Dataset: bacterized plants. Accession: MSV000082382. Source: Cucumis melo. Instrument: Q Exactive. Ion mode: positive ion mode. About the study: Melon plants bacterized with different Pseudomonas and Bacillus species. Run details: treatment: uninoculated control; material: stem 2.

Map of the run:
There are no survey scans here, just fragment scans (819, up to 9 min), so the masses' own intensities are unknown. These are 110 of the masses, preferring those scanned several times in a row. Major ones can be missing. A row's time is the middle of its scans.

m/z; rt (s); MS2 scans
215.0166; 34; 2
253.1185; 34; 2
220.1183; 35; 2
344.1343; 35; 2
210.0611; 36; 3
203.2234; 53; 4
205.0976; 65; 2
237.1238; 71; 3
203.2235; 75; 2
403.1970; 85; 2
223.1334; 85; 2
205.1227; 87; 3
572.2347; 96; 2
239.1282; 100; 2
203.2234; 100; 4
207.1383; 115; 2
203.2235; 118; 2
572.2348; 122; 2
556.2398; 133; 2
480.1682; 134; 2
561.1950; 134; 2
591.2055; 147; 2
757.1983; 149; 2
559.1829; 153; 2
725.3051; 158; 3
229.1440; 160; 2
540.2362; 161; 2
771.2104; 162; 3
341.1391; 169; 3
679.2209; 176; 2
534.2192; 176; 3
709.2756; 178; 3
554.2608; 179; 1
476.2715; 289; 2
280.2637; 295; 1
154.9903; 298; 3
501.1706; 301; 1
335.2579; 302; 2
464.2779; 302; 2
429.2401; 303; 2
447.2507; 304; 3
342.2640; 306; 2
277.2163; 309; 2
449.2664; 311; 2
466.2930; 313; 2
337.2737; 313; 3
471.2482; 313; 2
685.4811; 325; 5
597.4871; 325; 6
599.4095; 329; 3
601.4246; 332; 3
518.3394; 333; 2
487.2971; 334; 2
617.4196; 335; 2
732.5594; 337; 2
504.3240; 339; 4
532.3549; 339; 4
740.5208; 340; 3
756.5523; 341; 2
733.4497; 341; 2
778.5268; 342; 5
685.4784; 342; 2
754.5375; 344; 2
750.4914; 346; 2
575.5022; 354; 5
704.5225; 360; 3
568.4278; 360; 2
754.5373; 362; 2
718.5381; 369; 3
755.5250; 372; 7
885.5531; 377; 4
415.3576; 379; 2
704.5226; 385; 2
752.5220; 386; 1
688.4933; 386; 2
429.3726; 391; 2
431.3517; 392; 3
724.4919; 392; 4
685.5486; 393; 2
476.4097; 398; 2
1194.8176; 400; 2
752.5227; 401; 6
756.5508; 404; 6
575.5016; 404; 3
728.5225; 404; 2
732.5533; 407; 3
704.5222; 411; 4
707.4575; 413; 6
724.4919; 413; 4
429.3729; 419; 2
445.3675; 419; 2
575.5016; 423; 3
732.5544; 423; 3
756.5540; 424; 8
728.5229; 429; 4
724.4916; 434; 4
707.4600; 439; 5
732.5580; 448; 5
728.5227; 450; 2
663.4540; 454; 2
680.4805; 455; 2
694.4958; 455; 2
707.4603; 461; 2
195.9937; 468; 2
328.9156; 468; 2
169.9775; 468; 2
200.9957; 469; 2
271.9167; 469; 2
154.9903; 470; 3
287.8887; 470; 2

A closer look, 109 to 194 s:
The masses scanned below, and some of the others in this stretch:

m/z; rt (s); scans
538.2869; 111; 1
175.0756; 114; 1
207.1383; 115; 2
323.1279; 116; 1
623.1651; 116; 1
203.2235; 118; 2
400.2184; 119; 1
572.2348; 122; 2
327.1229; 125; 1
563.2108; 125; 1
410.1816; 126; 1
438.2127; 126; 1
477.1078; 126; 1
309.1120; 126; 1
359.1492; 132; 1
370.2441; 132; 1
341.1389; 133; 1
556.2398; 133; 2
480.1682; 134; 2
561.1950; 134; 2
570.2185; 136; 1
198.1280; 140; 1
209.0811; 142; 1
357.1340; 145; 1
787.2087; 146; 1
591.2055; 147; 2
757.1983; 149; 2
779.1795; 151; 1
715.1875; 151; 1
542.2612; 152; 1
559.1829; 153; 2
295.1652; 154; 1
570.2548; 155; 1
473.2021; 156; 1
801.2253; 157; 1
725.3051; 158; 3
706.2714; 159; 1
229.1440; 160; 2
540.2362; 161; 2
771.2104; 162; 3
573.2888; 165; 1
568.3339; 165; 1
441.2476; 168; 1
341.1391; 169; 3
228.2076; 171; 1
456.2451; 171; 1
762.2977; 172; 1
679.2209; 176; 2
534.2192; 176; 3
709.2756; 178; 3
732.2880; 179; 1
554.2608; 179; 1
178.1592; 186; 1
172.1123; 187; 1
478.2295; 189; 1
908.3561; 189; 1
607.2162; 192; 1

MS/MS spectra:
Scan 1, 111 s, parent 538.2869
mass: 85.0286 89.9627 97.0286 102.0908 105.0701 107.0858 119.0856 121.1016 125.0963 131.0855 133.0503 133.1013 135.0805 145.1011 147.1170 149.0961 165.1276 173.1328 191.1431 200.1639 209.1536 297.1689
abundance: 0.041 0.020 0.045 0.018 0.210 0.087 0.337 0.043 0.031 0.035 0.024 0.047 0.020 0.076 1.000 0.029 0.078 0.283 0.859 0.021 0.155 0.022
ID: C24H44NO12+; most likely C24H40O12 as [M+NH4]+. No structure assigned. Estimated probability 0.99.
Peak formulas, by exact mass: 85.0286 = C4H5O2+; 97.0286 = C5H5O2+; 105.0701 = C8H9+; 107.0858 = C8H11+; 119.0856 = C9H11+; 121.1016 = C9H13+; 133.1013 = C10H13+; 145.1011 = C11H13+; 147.1170 = C11H15+; 165.1276 = C11H17O+; 173.1328 = C13H17+; 191.1431 = C13H19O+; 209.1536 = C13H21O2+

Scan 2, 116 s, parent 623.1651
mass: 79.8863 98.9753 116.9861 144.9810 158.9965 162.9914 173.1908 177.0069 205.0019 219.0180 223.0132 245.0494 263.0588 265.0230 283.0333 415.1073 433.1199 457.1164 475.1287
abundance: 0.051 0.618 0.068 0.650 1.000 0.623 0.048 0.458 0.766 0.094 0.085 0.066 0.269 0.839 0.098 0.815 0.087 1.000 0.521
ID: Candidate ion formulas, none certain: C25H37O14P2+ 0.18. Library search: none.

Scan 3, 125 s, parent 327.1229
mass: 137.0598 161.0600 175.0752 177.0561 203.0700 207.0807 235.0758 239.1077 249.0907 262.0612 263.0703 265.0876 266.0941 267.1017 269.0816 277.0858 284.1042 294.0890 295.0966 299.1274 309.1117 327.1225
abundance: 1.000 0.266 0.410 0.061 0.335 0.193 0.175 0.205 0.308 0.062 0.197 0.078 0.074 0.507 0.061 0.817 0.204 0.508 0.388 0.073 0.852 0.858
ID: The ion is C19H19O5+. Estimated probability 1.00.
Peak formulas, by exact mass: 137.0598 = C8H9O2+; 161.0600 = C10H9O2+; 175.0752 = C11H11O2+; 203.0700 = C12H11O3+; 207.0807 = C15H11O+; 235.0758 = C16H11O2+ loss of C3H8O3; 239.1077 = C16H15O2+ loss of C3H4O3; 249.0907 = C17H13O2+ loss of C2H6O3; 263.0703 = C17H11O3+; 265.0876 = C17H13O3+ loss of C2H6O2; 267.1017 = C17H15O3+ loss of C2H4O2; 269.0816 = C16H13O4+ loss of C3H6O; 277.0858 = C18H13O3+; 284.1042 = C17H16O4+•; 294.0890 = C18H14O4+•; 295.0966 = C18H15O4+ loss of CH4O; 299.1274 = C18H19O4+ loss of CO; 309.1117 = C19H17O4+ loss of H2O; 327.1225 = precursor

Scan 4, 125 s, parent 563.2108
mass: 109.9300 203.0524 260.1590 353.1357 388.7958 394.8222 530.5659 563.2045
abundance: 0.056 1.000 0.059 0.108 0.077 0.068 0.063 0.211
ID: Best ion formula, uncertain: C26H36NaO12+. Estimated probability 0.82.
Peak formulas, by exact mass: 203.0524 = C6H12NaO6+; 353.1357 = C19H22NaO5+; 563.2045 = precursor

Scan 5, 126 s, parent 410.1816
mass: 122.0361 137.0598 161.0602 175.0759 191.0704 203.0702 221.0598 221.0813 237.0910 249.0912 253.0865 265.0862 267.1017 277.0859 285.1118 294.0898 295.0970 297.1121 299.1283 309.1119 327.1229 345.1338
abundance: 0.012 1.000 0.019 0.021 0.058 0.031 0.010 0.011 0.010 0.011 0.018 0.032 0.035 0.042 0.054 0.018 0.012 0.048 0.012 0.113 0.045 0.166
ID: C20H28NO8+; most likely C20H24O8 as [M+NH4]+. No structure assigned. Estimated probability 0.95.
Peak formulas, by exact mass: 137.0598 = C8H9O2+; 191.0704 = C11H11O3+; 277.0859 = C18H13O3+; 285.1118 = C17H17O4+; 297.1121 = C18H17O4+; 309.1119 = C19H17O4+; 327.1229 = C19H19O5+; 345.1338 = C19H21O6+
Ranked candidates for C20H24O8 [M+NH4]+: Massoniresinol, COc1cc(CC2(O)COC(c3ccc(O)c(OC)c3)C2(O)CO)ccc1O (0.09); COc1cc(C2Oc3c(OC)cc(C(O)C(O)CO)cc3C2CO)ccc1O (0.06); not listed (0.85)

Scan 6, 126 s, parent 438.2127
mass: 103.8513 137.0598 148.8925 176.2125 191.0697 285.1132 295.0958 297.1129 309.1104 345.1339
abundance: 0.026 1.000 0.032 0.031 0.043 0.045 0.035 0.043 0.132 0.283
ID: C22H32NO8+; most likely C22H28O8 as [M+NH4]+. No structure assigned. Estimated probability 0.95.
Peak formulas, by exact mass: 137.0598 = C8H9O2+; 191.0697 = C11H11O3+; 345.1339 = C19H21O6+

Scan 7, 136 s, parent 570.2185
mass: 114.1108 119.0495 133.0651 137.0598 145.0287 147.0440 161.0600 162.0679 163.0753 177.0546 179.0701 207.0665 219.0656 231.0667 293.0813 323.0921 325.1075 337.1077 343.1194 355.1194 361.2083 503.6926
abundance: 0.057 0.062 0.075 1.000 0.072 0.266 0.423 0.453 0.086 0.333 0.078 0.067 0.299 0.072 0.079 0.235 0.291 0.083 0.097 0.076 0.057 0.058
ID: C26H36NO13+; most likely C26H32O13 as [M+NH4]+. No structure assigned. Estimated probability 0.94.
Peak formulas, by exact mass: 119.0495 = C8H7O+; 133.0651 = C9H9O+; 137.0598 = C8H9O2+; 145.0287 = C9H5O2+; 147.0440 = C9H7O2+; 161.0600 = C10H9O2+; 162.0679 = C10H10O2+•; 163.0753 = C10H11O2+; 177.0546 = C10H9O3+; 179.0701 = C10H11O3+; 207.0665 = C11H11O4+; 219.0656 = C12H11O4+; 293.0813 = C18H13O4+; 343.1194 = C19H19O6+
Ranked candidates for C26H32O13 [M+NH4]+: COc1cc(C=CC(=O)O)ccc1OC(CO)C(O)c1ccc(OC2OC(CO)C(O)C(O)C2O)c(OC)c1 (0.08); COc1cc(C(OC2OC(CO)C(O)C(O)C2O)C(CO)Oc2ccc(C=CC(=O)O)cc2OC)ccc1O (in silico) (0.05); not listed (0.87)

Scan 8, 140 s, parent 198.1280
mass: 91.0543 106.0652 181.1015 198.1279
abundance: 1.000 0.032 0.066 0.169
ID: The ion is C14H16N+. Estimated probability 1.00.
Peak formulas, by exact mass: 91.0543 = C7H7+; 181.1015 = C14H13+ loss of NH3; 198.1279 = precursor

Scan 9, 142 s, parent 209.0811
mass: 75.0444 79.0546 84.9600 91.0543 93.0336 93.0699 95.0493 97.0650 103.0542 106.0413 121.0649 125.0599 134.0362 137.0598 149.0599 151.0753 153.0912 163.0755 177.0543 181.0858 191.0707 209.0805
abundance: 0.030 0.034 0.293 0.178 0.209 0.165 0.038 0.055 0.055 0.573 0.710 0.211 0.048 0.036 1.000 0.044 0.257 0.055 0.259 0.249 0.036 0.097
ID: The ion is C11H13O4+. Estimated probability 1.00.
Peak formulas, by exact mass: 91.0543 = C7H7+; 93.0336 = C6H5O+; 93.0699 = C7H9+; 97.0650 = C6H9O+; 103.0542 = C8H7+; 106.0413 = C7H6O+•; 121.0649 = C8H9O+ loss of C3H4O3; 125.0599 = C7H9O2+ loss of C4H4O2; 149.0599 = C9H9O2+ loss of C2H4O2; 151.0753 = C9H11O2+ loss of C2H2O2; 153.0912 = C9H13O2+ loss of C2O2; 163.0755 = C10H11O2+ loss of CH2O2; 177.0543 = C10H9O3+ loss of CH4O; 181.0858 = C10H13O3+ loss of CO; 209.0805 = precursor

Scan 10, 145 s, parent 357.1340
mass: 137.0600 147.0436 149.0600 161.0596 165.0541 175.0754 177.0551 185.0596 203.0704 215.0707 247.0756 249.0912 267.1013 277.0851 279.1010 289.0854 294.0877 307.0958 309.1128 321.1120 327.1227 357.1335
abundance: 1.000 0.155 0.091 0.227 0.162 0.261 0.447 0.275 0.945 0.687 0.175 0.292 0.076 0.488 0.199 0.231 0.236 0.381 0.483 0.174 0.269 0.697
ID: The ion is C20H21O6+. Estimated probability 1.00.
Peak formulas, by exact mass: 137.0600 = C8H9O2+; 147.0436 = C9H7O2+; 149.0600 = C9H9O2+; 161.0596 = C10H9O2+; 165.0541 = C9H9O3+; 175.0754 = C11H11O2+; 177.0551 = C10H9O3+; 185.0596 = C12H9O2+; 203.0704 = C12H11O3+; 215.0707 = C13H11O3+; 247.0756 = C17H11O2+; 249.0912 = C17H13O2+; 267.1013 = C17H15O3+ loss of C3H6O3; 277.0851 = C18H13O3+; 279.1010 = C18H15O3+ loss of C2H6O3; 289.0854 = C19H13O3+; 294.0877 = C18H14O4+•; 307.0958 = C19H15O4+; 309.1128 = C19H17O4+ loss of CH4O2; 321.1120 = C20H17O4+ loss of 2 H2O; 327.1227 = C19H19O5+ loss of CH2O; 357.1335 = precursor

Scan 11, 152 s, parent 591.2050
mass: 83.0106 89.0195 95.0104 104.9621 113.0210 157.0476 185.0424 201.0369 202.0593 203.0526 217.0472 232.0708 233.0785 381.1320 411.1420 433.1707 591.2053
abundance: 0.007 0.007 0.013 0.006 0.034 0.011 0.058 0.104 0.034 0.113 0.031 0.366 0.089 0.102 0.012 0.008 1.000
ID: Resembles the [M+Na]+ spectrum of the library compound (COc1ccc(C(OC2OC(CO)C(O)C(O)C2O)C(CO)Oc2ccc(C=CCO)cc2OC)cc1O, m/z 561.1942); the precursor differs by +CH2O. That gives C27H36O13 ([M+Na]+). The link is tentative.
Peak formulas, by exact mass: 113.0210 = C3H6NaO3+; 185.0424 = C6H10NaO5+; 201.0369 = C6H10NaO6+; 203.0526 = C6H12NaO6+; 232.0708 = C11H13NaO4+•; 381.1320 = C20H22NaO6+; 411.1420 = C21H24NaO7+; 591.2053 = precursor

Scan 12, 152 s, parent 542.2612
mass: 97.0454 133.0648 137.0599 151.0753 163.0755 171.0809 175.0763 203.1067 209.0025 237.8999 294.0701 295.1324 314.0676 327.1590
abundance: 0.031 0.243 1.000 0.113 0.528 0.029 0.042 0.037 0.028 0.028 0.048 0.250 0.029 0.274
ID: Tentatively Secoisolariciresinol monoglucoside, COc1cc(CC(CO)C(COC2OC(CO)C(O)C(O)C2O)Cc2ccc(O)c(OC)c2)ccc1O or a related isomer (C26H36O11, [M+NH4]+). Estimated probability 0.53. Class: Lignan glycosides.
Peak formulas, by exact mass: 133.0648 = C9H9O+; 137.0599 = C8H9O2+; 151.0753 = C9H11O2+; 163.0755 = C10H11O2+; 175.0763 = C11H11O2+; 295.1324 = C19H19O3+

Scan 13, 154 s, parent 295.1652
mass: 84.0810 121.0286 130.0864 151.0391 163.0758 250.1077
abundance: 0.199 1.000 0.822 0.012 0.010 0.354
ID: Formula only (level 4): C15H22N2O4, [M+H]+.
Peak formulas, by exact mass: 84.0810 = C5H10N+; 121.0286 = C7H5O2+; 130.0864 = C6H12NO2+; 250.1077 = C13H16NO4+ loss of C2H7N

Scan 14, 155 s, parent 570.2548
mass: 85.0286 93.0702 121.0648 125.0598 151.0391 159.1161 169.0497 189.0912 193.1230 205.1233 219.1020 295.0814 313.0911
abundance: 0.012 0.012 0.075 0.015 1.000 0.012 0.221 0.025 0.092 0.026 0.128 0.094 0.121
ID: C27H40NO12+; most likely C27H36O12 as [M+NH4]+. No structure assigned. Estimated probability 0.96. Class: Tannins.
Peak formulas, by exact mass: 121.0648 = C8H9O+; 151.0391 = C8H7O3+; 169.0497 = C8H9O4+; 193.1230 = C12H17O2+; 219.1020 = C13H15O3+; 295.0814 = C14H15O7+; 313.0911 = C14H17O8+
Ranked candidates for C27H36O12 [M+NH4]+: COc1cc(C(=O)OCC2OC(OC(C)C=CC3(O)C4(C)COC3(C)CC(=O)C4)C(O)C(O)C2O)ccc1O (in silico) (0.20); not listed (0.80)

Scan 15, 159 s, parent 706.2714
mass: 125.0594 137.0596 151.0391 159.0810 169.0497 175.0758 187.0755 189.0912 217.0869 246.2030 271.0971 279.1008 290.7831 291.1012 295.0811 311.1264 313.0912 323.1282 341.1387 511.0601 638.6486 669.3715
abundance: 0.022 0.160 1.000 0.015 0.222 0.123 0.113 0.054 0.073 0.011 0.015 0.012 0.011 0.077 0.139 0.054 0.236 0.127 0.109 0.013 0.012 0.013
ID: C34H44NO15+; most likely C34H40O15 as [M+NH4]+. No structure assigned. Estimated probability 0.99.
Peak formulas, by exact mass: 137.0596 = C8H9O2+; 151.0391 = C8H7O3+; 169.0497 = C8H9O4+; 175.0758 = C11H11O2+; 187.0755 = C12H11O2+; 189.0912 = C12H13O2+; 217.0869 = C13H13O3+; 291.1012 = C19H15O3+; 295.0811 = C14H15O7+; 311.1264 = C19H19O4+; 313.0912 = C14H17O8+; 323.1282 = C20H19O4+; 341.1387 = C20H21O5+
Ranked candidates for C34H40O15 [M+NH4]+: COc1cc(C(=O)OCC2OC(Oc3ccc(C4OCC(C(O)c5ccc(O)c(OC)c5)C4CO)cc3OC)C(O)C(O)C2O)ccc1O (in silico) (0.09); COc1cc(C(=O)OCC2OC(Oc3ccc(C(O)C4COC(c5ccc(O)c(OC)c5)C4CO)cc3OC)C(O)C(O)C2O)ccc1O (in silico) (0.07); not listed (0.84)

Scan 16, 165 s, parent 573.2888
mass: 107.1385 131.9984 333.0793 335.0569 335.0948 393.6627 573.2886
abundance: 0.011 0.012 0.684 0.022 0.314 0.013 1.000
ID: The ion is C26H46NaO12+. Estimated probability 0.91.
Peak formulas, by exact mass: 333.0793 = C11H18NaO10+; 335.0948 = C11H20NaO10+; 573.2886 = precursor

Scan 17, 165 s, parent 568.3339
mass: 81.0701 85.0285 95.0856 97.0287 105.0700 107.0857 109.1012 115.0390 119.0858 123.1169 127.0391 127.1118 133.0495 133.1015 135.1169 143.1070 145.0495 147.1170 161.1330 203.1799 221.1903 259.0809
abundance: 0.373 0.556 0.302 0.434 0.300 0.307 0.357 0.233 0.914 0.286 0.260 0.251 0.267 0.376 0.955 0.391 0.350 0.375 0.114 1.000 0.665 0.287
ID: C26H50NO12+; most likely C26H46O12 as [M+NH4]+. No structure assigned. Estimated probability 0.98.
Peak formulas, by exact mass: 81.0701 = C6H9+; 85.0285 = C4H5O2+; 95.0856 = C7H11+; 97.0287 = C5H5O2+; 105.0700 = C8H9+; 107.0857 = C8H11+; 109.1012 = C8H13+; 115.0390 = C5H7O3+; 119.0858 = C9H11+; 123.1169 = C9H15+; 127.0391 = C6H7O3+; 127.1118 = C8H15O+; 133.0495 = C5H9O4+; 133.1015 = C10H13+; 135.1169 = C10H15+; 143.1070 = C8H15O2+; 145.0495 = C6H9O4+; 147.1170 = C11H15+; 161.1330 = C12H17+; 203.1799 = C15H23+; 221.1903 = C15H25O+; 259.0809 = C11H15O7+

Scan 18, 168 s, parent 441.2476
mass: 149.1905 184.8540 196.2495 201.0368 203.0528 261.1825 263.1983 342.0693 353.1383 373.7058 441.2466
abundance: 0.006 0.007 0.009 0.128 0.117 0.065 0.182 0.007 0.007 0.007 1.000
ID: C21H38NaO8+; most likely C21H38O8 as [M+Na]+. No structure assigned. Estimated probability 0.99.
Peak formulas, by exact mass: 201.0368 = C6H10NaO6+; 203.0528 = C6H12NaO6+; 261.1825 = C15H26NaO2+; 263.1983 = C15H28NaO2+; 441.2466 = precursor

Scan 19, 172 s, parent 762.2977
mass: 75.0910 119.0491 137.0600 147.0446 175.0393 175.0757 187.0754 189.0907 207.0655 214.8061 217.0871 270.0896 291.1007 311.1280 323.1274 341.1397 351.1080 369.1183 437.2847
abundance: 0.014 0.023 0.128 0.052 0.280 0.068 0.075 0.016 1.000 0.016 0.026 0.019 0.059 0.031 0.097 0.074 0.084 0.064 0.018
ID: C37H48NO16+; most likely C37H44O16 as [M+NH4]+. No structure assigned. Estimated probability 0.98.
Peak formulas, by exact mass: 137.0600 = C8H9O2+; 147.0446 = C9H7O2+; 175.0393 = C10H7O3+; 175.0757 = C11H11O2+; 187.0754 = C12H11O2+; 207.0655 = C11H11O4+; 291.1007 = C19H15O3+; 323.1274 = C20H19O4+; 341.1397 = C20H21O5+; 351.1080 = C17H19O8+; 369.1183 = C17H21O9+
Ranked candidates for C37H44O16 [M+NH4]+: COc1cc(C(O)C2COC(c3ccc(O)c(OC)c3)C2COC2OC(COC(=O)C=Cc3cc(OC)c(O)c(OC)c3)C(O)C(O)C2O)ccc1O (in silico) (0.09); COc1cc(C2OCC(O)(Cc3ccc(OC4OC(COC(=O)C=Cc5cc(OC)c(O)c(OC)c5)C(O)C(O)C4O)c(OC)c3)C2CO)ccc1O (in silico) (0.04); COc1cc(C2OCC(C(O)c3ccc(OC4OC(COC(=O)C=Cc5cc(OC)c(O)c(OC)c5)C(O)C(O)C4O)c(OC)c3)C2CO)ccc1O (in silico) (0.03); not listed (0.84)

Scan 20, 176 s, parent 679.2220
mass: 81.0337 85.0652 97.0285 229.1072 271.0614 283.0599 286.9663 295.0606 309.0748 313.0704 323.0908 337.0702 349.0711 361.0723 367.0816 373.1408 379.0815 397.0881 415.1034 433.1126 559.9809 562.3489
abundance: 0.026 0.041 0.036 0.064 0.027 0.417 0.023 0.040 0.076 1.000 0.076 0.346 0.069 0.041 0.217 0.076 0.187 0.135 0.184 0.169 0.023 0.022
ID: C32H39O16+; most likely C32H38O16 as [M+H]+. No structure assigned. Estimated probability 0.99.
Peak formulas, by exact mass: 85.0652 = C5H9O+; 229.1072 = C11H17O5+; 283.0599 = C16H11O5+; 309.0748 = C18H13O5+; 313.0704 = C17H13O6+; 323.0908 = C19H15O5+; 337.0702 = C19H13O6+; 349.0711 = C20H13O6+; 361.0723 = C21H13O6+; 367.0816 = C20H15O7+; 379.0815 = C21H15O7+; 415.1034 = C21H19O9+; 433.1126 = C21H21O10+

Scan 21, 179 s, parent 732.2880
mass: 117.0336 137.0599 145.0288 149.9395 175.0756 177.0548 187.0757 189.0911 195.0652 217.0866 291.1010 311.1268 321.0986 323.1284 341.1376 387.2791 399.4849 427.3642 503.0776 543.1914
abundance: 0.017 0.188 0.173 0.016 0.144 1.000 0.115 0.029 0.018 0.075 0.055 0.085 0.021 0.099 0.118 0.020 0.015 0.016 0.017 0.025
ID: C36H46NO15+; most likely C36H42O15 as [M+NH4]+. No structure assigned. Estimated probability 0.99. Class: Lignan glycosides.
Peak formulas, by exact mass: 137.0599 = C8H9O2+; 145.0288 = C9H5O2+; 175.0756 = C11H11O2+; 177.0548 = C10H9O3+; 187.0757 = C12H11O2+; 217.0866 = C13H13O3+; 291.1010 = C19H15O3+; 311.1268 = C19H19O4+; 323.1284 = C20H19O4+; 341.1376 = C20H21O5+

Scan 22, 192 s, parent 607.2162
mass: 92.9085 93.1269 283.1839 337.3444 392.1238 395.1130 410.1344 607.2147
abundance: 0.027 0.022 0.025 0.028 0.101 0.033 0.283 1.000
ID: Best ion formula, uncertain: C31H36NaO11+. Estimated probability 0.55.
Peak formulas, by exact mass: 395.1130 = C22H19O7+; 607.2147 = precursor

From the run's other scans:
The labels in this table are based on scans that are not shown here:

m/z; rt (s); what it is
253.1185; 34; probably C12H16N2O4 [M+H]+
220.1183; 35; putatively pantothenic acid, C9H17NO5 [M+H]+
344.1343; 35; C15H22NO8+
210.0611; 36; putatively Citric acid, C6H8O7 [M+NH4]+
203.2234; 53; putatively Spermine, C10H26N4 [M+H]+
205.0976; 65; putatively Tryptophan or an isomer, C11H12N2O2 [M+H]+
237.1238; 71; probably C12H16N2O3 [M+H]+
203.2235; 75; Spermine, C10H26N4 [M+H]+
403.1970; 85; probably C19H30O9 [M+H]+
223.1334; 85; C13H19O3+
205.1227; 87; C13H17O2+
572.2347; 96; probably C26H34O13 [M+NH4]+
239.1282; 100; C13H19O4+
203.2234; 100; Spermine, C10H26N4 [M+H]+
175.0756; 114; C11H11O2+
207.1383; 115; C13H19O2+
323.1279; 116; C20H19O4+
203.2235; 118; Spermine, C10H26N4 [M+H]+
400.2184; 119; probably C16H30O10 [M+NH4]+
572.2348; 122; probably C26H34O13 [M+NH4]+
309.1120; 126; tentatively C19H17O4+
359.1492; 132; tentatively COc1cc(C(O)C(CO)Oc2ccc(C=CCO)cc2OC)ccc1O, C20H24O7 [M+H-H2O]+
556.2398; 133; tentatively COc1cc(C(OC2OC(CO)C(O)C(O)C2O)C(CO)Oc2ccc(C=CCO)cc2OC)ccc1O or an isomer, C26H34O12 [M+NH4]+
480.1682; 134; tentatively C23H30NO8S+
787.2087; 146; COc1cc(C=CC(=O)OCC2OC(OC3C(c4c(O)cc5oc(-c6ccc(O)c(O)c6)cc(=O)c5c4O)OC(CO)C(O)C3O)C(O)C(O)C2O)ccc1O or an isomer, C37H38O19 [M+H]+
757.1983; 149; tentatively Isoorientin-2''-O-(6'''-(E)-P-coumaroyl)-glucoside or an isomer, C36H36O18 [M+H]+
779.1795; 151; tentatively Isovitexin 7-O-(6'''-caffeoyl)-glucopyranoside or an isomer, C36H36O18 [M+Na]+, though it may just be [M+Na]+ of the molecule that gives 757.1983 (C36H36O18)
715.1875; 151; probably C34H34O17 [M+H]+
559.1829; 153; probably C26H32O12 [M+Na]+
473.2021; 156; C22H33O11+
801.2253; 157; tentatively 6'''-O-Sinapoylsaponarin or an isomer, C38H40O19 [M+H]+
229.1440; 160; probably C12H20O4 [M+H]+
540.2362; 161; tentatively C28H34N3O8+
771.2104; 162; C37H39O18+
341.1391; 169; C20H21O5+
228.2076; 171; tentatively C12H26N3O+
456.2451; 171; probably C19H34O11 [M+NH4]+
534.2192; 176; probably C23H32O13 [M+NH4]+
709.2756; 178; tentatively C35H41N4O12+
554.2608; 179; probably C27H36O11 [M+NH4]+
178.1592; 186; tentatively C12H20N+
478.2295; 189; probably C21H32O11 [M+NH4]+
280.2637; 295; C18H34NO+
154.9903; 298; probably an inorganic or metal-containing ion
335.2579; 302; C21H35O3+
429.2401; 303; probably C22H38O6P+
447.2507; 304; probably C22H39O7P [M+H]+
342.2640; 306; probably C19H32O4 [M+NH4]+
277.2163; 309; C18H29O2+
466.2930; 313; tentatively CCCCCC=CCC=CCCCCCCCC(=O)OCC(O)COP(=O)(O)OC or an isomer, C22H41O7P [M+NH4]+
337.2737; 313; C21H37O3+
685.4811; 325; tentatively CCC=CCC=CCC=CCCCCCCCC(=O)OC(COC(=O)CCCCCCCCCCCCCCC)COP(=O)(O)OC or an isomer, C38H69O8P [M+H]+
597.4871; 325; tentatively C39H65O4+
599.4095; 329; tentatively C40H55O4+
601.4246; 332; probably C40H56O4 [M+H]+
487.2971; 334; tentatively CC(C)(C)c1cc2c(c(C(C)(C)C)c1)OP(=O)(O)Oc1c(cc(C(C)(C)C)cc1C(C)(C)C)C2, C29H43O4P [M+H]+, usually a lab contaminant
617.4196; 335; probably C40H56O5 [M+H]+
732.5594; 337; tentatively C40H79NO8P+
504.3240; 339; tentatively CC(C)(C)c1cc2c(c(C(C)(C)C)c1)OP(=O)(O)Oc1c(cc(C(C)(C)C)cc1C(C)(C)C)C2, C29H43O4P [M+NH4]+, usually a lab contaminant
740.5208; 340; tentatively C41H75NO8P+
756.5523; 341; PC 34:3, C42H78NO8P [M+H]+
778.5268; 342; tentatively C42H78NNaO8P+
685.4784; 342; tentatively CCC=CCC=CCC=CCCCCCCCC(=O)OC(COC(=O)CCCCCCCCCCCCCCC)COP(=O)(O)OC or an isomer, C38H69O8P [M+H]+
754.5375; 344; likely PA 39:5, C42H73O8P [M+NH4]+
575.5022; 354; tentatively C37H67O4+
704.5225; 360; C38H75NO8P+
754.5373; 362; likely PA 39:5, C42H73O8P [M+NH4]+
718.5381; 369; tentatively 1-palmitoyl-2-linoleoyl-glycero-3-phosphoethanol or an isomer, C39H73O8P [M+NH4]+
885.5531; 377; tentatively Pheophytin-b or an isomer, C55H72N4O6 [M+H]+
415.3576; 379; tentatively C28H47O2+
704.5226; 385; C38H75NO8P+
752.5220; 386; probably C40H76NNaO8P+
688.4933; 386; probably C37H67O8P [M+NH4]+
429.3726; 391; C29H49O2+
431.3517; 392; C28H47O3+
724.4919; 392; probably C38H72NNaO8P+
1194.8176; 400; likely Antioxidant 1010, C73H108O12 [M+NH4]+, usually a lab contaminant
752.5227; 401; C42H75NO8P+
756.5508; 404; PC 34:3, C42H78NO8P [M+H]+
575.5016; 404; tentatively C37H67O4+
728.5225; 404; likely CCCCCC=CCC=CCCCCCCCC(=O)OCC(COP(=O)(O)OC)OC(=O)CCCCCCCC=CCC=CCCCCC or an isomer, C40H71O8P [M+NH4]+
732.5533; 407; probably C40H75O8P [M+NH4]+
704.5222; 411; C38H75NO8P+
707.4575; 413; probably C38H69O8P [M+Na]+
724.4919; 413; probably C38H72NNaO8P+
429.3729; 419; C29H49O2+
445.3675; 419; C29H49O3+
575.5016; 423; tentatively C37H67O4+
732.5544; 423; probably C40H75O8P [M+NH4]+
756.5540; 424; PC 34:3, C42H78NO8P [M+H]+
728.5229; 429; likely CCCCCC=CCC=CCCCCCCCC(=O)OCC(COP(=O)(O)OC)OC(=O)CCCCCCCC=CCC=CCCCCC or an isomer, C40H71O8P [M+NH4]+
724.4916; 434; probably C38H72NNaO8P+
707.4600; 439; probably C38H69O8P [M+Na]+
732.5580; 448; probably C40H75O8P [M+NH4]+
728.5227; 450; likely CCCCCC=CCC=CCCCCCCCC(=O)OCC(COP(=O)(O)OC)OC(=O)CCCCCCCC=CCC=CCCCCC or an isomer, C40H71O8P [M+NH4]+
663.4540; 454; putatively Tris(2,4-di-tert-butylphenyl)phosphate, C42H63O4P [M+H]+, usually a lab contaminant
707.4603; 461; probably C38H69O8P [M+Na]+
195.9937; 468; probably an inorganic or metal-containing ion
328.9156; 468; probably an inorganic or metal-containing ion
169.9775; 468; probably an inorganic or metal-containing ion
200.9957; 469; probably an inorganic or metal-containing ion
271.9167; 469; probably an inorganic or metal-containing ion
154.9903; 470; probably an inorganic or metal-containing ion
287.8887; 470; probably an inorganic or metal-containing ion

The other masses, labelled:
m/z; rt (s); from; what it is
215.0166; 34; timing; probably [M+Na]+ of the molecule that gives 210.0611 (putatively Citric acid)
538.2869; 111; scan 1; probably C24H40O12 [M+NH4]+
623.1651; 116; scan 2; unknown
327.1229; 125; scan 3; C19H19O5+
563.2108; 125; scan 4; tentatively C26H36NaO12+
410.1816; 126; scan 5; probably C20H24O8 [M+NH4]+
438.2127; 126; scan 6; probably C22H28O8 [M+NH4]+
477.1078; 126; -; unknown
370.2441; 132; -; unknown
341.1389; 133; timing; probably [M+H-2H2O]+ of the molecule that gives 359.1492 (tentatively COc1cc(C(O)C(CO)Oc2ccc(C=CCO)cc2OC)ccc1O)
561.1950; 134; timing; probably [M+Na]+ of the molecule that gives 556.2398 (C26H34O12)
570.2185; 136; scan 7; probably C26H32O13 [M+NH4]+
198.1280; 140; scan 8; C14H16N+
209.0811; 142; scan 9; C11H13O4+
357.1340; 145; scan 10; C20H21O6+
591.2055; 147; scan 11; probably C27H36O13 [M+Na]+
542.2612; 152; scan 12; tentatively Secoisolariciresinol monoglucoside or an isomer, C26H36O11 [M+NH4]+
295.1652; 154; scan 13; probably C15H22N2O4 [M+H]+
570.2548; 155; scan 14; probably C27H36O12 [M+NH4]+
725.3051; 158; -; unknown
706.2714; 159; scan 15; probably C34H40O15 [M+NH4]+
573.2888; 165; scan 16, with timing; probably [M+Na]+ of the molecule that gives 568.3339 (C26H46O12)
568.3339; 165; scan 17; probably C26H46O12 [M+NH4]+
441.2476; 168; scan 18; probably C21H38O8 [M+Na]+
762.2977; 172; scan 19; probably C37H44O16 [M+NH4]+
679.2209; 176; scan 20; probably C32H38O16 [M+H]+
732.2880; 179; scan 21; probably C36H42O15 [M+NH4]+
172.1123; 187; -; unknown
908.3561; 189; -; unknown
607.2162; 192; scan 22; tentatively C31H36NaO11+
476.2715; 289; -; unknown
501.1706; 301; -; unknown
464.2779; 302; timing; probably [M+NH4]+ of the molecule that gives 447.2507 (C22H39O7P)
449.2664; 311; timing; probably [M+H]+ of the molecule that gives 466.2930 (tentatively CCCCCC=CCC=CCCCCCCCC(=O)OCC(O)COP(=O)(O)OC or an isomer)
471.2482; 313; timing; probably [M+Na]+ of the molecule that gives 466.2930 (tentatively CCCCCC=CCC=CCCCCCCCC(=O)OCC(O)COP(=O)(O)OC or an isomer)
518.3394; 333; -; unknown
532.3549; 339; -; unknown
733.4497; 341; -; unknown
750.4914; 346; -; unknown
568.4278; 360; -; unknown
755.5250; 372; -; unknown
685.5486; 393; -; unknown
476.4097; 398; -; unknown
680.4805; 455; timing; probably [M+NH4]+ of the molecule that gives 663.4540 (putatively Tris(2,4-di-tert-butylphenyl)phosphate), usually a lab contaminant
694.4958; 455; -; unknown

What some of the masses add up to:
- At 36 s, 2 masses probably come from one molecule, putatively Citric acid (C6H8O7): 210.0611 [M+NH4]+ and 215.0166 [M+Na]+.
- At 132 s, 2 masses probably come from one molecule, tentatively COc1cc(C(O)C(CO)Oc2ccc(C=CCO)cc2OC)ccc1O (C20H24O7): 359.1492 [M+H-H2O]+ and 341.1389 [M+H-2H2O]+.
- At 133 s, 2 masses probably come from one molecule, tentatively COc1cc(C(OC2OC(CO)C(O)C(O)C2O)C(CO)Oc2ccc(C=CCO)cc2OC)ccc1O or an isomer (C26H34O12): 556.2398 [M+NH4]+ and 561.1950 [M+Na]+.
- At 165 s, 2 masses probably come from one molecule, C26H46O12: 568.3339 [M+NH4]+ and 573.2888 [M+Na]+.
- At 304 s, 2 masses probably come from one molecule, C22H39O7P: 447.2507 [M+H]+ and 464.2779 [M+NH4]+.
- At 313 s, 3 masses probably come from one molecule, tentatively CCCCCC=CCC=CCCCCCCCC(=O)OCC(O)COP(=O)(O)OC or an isomer (C22H41O7P): 466.2930 [M+NH4]+, 449.2664 [M+H]+ and 471.2482 [M+Na]+.
- At 454 s, 2 masses probably come from one molecule, putatively Tris(2,4-di-tert-butylphenyl)phosphate (C42H63O4P), usually a lab contaminant: 663.4540 [M+H]+ and 680.4805 [M+NH4]+.